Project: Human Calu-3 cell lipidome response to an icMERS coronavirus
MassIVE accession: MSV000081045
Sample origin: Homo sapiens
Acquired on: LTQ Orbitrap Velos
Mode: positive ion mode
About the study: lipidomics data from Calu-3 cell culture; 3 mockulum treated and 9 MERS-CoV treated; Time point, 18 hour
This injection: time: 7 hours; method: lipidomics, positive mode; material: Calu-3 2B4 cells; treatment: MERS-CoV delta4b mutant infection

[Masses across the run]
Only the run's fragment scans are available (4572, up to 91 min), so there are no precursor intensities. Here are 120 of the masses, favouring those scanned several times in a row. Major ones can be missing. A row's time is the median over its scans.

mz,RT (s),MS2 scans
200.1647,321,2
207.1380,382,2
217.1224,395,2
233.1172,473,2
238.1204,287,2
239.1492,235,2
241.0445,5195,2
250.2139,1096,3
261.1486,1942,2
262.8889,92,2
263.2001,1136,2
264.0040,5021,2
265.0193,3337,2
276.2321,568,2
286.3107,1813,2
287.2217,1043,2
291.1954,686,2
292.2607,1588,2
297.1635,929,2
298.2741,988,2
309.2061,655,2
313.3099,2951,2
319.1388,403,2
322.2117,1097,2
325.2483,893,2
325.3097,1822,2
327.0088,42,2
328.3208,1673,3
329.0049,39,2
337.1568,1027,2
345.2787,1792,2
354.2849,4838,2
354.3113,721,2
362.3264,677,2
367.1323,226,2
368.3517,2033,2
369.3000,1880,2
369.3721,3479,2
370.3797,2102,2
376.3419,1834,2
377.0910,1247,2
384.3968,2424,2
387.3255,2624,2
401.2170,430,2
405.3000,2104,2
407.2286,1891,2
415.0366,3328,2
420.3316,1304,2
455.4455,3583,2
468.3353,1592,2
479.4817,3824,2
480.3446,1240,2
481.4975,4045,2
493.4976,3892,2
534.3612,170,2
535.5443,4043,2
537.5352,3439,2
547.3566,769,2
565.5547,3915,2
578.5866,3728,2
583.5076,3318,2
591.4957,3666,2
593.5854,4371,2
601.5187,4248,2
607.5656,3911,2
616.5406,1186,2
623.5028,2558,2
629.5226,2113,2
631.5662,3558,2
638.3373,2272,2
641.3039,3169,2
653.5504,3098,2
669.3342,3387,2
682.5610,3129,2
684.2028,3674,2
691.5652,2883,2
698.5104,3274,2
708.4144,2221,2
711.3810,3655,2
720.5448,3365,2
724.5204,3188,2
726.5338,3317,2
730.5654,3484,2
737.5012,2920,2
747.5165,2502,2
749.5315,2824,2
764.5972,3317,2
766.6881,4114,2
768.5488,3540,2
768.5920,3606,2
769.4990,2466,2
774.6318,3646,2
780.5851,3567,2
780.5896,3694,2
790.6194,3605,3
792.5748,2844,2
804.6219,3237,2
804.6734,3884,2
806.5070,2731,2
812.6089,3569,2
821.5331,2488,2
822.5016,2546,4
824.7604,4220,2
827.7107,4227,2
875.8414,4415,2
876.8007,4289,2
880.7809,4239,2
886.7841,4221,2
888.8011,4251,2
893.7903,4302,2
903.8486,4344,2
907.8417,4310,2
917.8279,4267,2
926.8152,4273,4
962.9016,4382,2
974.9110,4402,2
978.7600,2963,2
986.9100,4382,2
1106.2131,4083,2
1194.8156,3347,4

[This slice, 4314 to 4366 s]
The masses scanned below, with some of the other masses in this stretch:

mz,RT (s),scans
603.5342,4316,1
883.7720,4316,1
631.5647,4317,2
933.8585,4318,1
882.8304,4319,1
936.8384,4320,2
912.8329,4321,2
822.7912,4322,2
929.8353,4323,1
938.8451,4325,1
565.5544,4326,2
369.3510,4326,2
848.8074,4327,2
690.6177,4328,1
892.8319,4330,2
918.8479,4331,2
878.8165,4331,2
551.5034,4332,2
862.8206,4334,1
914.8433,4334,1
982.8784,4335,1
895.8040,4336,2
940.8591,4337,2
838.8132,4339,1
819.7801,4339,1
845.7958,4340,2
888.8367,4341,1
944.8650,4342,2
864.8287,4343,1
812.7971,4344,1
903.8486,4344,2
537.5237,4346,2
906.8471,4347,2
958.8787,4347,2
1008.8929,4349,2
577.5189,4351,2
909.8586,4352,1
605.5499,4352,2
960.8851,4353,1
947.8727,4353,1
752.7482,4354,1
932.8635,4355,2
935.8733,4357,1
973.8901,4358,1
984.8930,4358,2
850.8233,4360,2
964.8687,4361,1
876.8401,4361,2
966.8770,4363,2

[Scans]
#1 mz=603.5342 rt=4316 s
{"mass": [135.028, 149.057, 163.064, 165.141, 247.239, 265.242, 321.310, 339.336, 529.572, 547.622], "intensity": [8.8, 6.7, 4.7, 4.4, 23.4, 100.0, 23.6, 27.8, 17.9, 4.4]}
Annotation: Ion formula probably C39H71O4+. Some main peaks are unassigned, so the spectrum may be mixed.

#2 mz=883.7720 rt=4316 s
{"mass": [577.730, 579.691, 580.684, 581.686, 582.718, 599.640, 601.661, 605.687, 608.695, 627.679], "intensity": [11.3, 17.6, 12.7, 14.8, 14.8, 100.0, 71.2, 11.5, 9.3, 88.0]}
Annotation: Composition C55H104NaO6+; not identified further. A better scan would help confirm this.

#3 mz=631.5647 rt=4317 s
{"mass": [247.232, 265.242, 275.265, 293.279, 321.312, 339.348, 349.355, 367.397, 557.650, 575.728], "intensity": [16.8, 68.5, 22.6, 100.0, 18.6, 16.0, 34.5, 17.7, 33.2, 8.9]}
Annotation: Ion formula probably C41H75O4+. A better scan would help confirm this. Some main peaks are unassigned, so the spectrum may be mixed.

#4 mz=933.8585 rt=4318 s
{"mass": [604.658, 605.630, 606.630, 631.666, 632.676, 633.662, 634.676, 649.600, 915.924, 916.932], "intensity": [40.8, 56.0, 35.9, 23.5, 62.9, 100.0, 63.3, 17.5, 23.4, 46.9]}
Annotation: Ion formula probably C58H113N2O6+. A better scan would help confirm this.

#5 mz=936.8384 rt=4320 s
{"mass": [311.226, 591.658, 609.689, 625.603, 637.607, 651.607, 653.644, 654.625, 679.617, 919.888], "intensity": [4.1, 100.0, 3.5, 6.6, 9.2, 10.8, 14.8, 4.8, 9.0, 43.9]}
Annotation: Ion formula probably C61H110NO5+. A better scan would help confirm this.

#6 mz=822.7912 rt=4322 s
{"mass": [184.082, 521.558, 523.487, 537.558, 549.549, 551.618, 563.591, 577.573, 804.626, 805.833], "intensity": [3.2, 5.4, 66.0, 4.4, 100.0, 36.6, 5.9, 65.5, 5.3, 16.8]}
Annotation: Ion formula probably C52H104NO5+.

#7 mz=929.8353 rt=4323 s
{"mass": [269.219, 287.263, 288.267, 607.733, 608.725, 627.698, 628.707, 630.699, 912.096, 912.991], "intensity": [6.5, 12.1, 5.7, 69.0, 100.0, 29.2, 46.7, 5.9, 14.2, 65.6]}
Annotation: Ion formula probably C59H110NO6+. The selected precursor is its M+1 isotope peak.

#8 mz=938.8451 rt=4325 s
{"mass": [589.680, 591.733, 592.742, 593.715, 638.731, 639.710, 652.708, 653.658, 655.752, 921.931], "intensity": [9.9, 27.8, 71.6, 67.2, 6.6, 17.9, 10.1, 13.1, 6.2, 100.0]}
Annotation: Ion formula probably C61H110NO5+. The selected precursor is its M+2 isotope peak.

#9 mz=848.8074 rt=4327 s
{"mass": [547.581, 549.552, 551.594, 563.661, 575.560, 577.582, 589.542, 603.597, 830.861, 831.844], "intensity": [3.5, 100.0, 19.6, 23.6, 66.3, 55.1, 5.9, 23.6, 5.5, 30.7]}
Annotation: Ion formula probably C54H106NO5+. A better scan would help confirm this.

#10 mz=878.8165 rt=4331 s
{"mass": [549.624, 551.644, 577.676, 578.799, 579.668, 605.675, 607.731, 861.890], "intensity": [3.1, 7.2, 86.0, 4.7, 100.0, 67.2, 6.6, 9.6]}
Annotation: Ion formula probably C55H108NO6+.

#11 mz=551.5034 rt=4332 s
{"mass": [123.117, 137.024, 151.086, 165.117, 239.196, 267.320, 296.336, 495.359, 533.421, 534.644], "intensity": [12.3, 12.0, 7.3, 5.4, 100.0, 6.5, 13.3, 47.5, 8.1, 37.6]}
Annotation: Ion formula probably C35H67O4+. A better scan would help confirm this.

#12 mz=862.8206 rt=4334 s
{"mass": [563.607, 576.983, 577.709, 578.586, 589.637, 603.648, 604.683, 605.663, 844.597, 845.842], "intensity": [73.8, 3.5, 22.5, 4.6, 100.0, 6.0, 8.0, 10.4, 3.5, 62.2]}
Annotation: Ion formula probably C55H108NO5+. A better scan would help confirm this.

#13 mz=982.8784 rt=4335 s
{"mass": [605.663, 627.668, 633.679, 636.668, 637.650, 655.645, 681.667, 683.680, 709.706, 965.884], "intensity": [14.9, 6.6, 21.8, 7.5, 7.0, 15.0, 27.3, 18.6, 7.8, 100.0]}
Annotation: Ion formula probably C63H116NO6+.

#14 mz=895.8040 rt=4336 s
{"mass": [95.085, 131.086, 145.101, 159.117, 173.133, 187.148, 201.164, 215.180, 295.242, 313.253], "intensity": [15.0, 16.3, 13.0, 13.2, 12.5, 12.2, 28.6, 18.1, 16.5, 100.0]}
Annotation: Small ions: 173.133 C13H17+, 159.117 C12H15+, 145.101 C11H13+, 131.086 C10H11+, 95.085 C7H11+.

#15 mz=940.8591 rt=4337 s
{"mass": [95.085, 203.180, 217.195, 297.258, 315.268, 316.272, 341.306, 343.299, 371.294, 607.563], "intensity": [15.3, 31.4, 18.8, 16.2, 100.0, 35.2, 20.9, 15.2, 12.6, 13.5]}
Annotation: Small ions: 95.085 C7H11+.

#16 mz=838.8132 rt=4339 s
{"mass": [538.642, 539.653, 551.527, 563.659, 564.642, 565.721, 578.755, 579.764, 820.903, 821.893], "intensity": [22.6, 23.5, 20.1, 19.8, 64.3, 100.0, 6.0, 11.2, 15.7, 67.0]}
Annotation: Ion formula probably C53H106NO5+. The selected precursor is its M+2 isotope peak.

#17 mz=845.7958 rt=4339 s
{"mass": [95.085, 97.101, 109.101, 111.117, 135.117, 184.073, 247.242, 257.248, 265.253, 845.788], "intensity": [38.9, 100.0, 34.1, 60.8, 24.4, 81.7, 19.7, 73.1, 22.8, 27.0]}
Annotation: Small ions: 135.117 C10H15+, 111.117 C8H15+, 109.101 C8H13+, 97.101 C7H13+, 95.085 C7H11+.

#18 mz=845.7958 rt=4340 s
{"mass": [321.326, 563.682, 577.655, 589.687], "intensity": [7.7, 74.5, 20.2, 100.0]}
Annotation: Ion formula probably C55H105O5+. A better scan would help confirm this.

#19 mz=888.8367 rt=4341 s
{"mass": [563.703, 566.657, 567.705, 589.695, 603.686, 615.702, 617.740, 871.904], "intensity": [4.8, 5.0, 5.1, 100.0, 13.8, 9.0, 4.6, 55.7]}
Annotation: Ion formula probably C57H110NO5+. A better scan would help confirm this.

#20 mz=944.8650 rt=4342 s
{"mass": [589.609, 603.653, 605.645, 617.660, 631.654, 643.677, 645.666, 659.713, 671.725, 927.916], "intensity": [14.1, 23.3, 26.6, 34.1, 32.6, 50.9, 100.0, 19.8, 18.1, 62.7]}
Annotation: Ion formula probably C60H114NO6+.

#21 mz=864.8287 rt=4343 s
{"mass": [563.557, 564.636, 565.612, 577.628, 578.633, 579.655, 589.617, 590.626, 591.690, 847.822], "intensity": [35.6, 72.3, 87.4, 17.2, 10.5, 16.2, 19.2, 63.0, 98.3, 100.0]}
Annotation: Ion formula probably C55H108NO5+. The selected precursor is its M+2 isotope peak.

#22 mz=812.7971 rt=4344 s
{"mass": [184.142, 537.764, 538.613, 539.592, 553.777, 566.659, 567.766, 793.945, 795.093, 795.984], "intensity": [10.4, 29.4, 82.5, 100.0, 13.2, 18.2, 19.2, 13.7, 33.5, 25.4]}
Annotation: Ion formula probably C51H104NO5+. The selected precursor is its M+2 isotope peak.

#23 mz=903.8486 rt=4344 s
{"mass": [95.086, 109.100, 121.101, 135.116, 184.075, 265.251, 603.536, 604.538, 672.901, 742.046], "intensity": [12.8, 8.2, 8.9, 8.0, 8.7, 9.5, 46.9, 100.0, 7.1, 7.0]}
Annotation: Ion formula probably C57H111N2O5+. Another ion of the same compound would help confirm this.

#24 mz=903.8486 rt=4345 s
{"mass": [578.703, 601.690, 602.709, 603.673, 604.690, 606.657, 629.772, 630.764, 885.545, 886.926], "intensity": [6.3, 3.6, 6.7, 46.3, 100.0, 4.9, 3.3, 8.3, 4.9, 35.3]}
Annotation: Ion formula probably C57H111N2O5+. Another ion of the same compound would help confirm this. Confidence 0.58.
Fragment ions: 606.657 C41H84NO+

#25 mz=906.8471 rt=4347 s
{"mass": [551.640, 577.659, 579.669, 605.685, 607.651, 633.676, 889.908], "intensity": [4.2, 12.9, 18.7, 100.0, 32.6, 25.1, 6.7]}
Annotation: Composition C57H112NO6+; not identified further. A better scan would help confirm this. Confidence 0.98.

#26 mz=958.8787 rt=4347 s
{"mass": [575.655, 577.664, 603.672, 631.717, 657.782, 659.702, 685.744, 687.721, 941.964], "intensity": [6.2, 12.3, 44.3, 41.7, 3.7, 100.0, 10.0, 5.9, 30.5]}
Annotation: Ion formula probably C61H116NO6+.

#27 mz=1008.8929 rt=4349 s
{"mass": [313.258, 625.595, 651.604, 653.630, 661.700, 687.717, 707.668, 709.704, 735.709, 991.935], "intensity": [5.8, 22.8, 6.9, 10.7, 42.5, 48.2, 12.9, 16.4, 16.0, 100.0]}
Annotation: Ion formula probably C65H118NO6+. A better scan would help confirm this.

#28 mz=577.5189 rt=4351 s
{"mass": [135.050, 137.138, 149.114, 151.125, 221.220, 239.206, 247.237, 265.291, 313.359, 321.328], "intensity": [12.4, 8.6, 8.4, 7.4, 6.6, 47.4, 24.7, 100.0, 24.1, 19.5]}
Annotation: Ion formula probably C37H69O4+.

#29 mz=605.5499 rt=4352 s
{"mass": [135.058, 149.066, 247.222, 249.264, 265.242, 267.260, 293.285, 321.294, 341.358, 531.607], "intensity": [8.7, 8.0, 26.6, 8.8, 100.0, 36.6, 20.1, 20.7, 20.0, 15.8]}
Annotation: Ion formula probably C39H73O4+.

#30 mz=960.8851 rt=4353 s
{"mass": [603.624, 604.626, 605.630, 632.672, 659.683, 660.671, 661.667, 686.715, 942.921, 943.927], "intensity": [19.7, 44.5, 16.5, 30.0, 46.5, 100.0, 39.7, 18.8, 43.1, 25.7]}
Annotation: Ion formula probably C61H116NO6+. The selected precursor is its M+2 isotope peak.

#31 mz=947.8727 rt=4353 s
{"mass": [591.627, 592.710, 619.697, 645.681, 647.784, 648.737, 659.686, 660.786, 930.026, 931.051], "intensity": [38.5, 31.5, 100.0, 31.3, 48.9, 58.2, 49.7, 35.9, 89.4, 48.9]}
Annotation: Ion formula probably C59H115N2O6+. Another ion of the same compound would help confirm this.

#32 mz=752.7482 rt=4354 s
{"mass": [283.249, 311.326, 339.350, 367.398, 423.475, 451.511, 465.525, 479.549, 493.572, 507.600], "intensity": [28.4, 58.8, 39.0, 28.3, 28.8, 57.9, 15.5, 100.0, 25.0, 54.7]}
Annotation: Ion formula probably C48H98NO4+. A better scan would help confirm this. Some main peaks are unassigned, so the spectrum may be mixed.

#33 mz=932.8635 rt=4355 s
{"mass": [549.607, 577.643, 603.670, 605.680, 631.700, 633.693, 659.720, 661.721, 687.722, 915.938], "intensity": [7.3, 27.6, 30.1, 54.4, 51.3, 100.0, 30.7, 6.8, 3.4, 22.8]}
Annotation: Ion formula probably C59H114NO6+. Confidence 0.79.
Fragment ions: 633.693 C44H89O+

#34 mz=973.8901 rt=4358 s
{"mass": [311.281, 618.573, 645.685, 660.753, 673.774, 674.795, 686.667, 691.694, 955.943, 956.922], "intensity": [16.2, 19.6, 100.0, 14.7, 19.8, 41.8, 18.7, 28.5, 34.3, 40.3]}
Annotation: Ion formula probably C61H117N2O6+. Another ion of the same compound would help confirm this.

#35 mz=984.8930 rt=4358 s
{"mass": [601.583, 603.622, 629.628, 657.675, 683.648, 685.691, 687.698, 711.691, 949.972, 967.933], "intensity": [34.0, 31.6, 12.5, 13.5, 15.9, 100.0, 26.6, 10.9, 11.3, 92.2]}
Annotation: Ion formula probably C63H118NO6+.

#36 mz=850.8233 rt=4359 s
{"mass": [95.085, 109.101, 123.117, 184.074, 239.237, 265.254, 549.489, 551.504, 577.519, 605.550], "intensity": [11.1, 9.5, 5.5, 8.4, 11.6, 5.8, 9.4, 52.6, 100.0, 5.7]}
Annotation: Ion formula probably C54H108NO5+. A better scan would help confirm this. Some main peaks are unassigned, so the spectrum may be mixed.

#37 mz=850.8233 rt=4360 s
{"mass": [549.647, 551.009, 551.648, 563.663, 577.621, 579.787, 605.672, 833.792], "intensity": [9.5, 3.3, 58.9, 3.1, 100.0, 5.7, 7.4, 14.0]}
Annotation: Ion formula probably C54H108NO5+. A better scan would help confirm this.

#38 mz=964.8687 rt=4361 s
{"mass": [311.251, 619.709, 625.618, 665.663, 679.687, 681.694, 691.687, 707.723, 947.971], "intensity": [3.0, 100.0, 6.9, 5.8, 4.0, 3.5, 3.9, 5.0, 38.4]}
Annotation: Ion formula probably C63H114NO5+. A better scan would help confirm this.

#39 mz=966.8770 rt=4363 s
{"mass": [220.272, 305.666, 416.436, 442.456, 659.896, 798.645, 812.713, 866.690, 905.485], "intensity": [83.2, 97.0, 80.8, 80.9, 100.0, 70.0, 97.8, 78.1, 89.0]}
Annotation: Ion formula probably C63H114NO5+. The selected precursor is its M+2 isotope peak.

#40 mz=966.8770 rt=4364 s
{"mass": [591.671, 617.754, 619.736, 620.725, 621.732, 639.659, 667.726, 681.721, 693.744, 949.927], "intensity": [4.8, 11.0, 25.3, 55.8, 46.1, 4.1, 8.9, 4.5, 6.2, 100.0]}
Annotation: Ion formula probably C63H114NO5+. The selected precursor is its M+2 isotope peak.

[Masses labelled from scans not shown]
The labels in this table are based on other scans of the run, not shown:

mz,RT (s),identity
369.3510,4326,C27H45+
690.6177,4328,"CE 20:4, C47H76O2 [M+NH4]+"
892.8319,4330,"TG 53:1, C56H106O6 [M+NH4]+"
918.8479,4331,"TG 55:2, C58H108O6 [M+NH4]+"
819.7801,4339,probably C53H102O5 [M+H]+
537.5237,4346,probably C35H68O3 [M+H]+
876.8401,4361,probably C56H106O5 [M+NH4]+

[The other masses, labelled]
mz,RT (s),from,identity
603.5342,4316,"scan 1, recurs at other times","tentatively C39H71O4+ (the spectrum may be mixed) (perhaps background, or a peak's tail)"
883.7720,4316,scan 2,probably C55H104NaO6+
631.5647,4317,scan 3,tentatively C41H75O4+ (the spectrum may be mixed)
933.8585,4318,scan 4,tentatively C58H113N2O6+
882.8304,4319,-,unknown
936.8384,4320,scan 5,tentatively C61H110NO5+
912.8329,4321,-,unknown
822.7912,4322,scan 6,tentatively C52H104NO5+
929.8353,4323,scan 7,perhaps an isotope peak of C59H110NO6+
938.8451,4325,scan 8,perhaps an isotope peak of C61H110NO5+
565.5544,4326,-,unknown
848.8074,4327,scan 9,tentatively C54H106NO5+
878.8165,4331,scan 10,tentatively C55H108NO6+
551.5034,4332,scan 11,tentatively C35H67O4+
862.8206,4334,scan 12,tentatively C55H108NO5+
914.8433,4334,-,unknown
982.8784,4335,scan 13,tentatively C63H116NO6+
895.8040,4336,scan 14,unknown
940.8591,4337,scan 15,unknown
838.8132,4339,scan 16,perhaps an isotope peak of C53H106NO5+
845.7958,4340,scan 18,tentatively C55H105O5+
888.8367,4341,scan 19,tentatively C57H110NO5+
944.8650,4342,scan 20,tentatively C60H114NO6+
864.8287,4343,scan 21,perhaps an isotope peak of C55H108NO5+
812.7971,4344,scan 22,perhaps an isotope peak of C51H104NO5+
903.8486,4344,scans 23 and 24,tentatively C57H111N2O5+
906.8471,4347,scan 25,probably C57H112NO6+
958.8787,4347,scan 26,tentatively C61H116NO6+
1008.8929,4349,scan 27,tentatively C65H118NO6+
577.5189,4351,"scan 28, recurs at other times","tentatively C37H69O4+ (perhaps background, or a peak's tail)"
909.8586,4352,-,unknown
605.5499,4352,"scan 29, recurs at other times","tentatively C39H73O4+ (perhaps background, or a peak's tail)"
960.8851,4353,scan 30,perhaps an isotope peak of C61H116NO6+
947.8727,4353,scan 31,tentatively C59H115N2O6+
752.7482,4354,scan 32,tentatively C48H98NO4+ (the spectrum may be mixed)
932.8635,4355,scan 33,tentatively C59H114NO6+
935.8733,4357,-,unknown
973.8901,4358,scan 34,tentatively C61H117N2O6+
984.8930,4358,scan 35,tentatively C63H118NO6+
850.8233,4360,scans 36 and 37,tentatively C54H108NO5+ (the spectrum may be mixed)
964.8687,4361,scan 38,tentatively C63H114NO5+
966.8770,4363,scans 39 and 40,perhaps an isotope peak of C63H114NO5+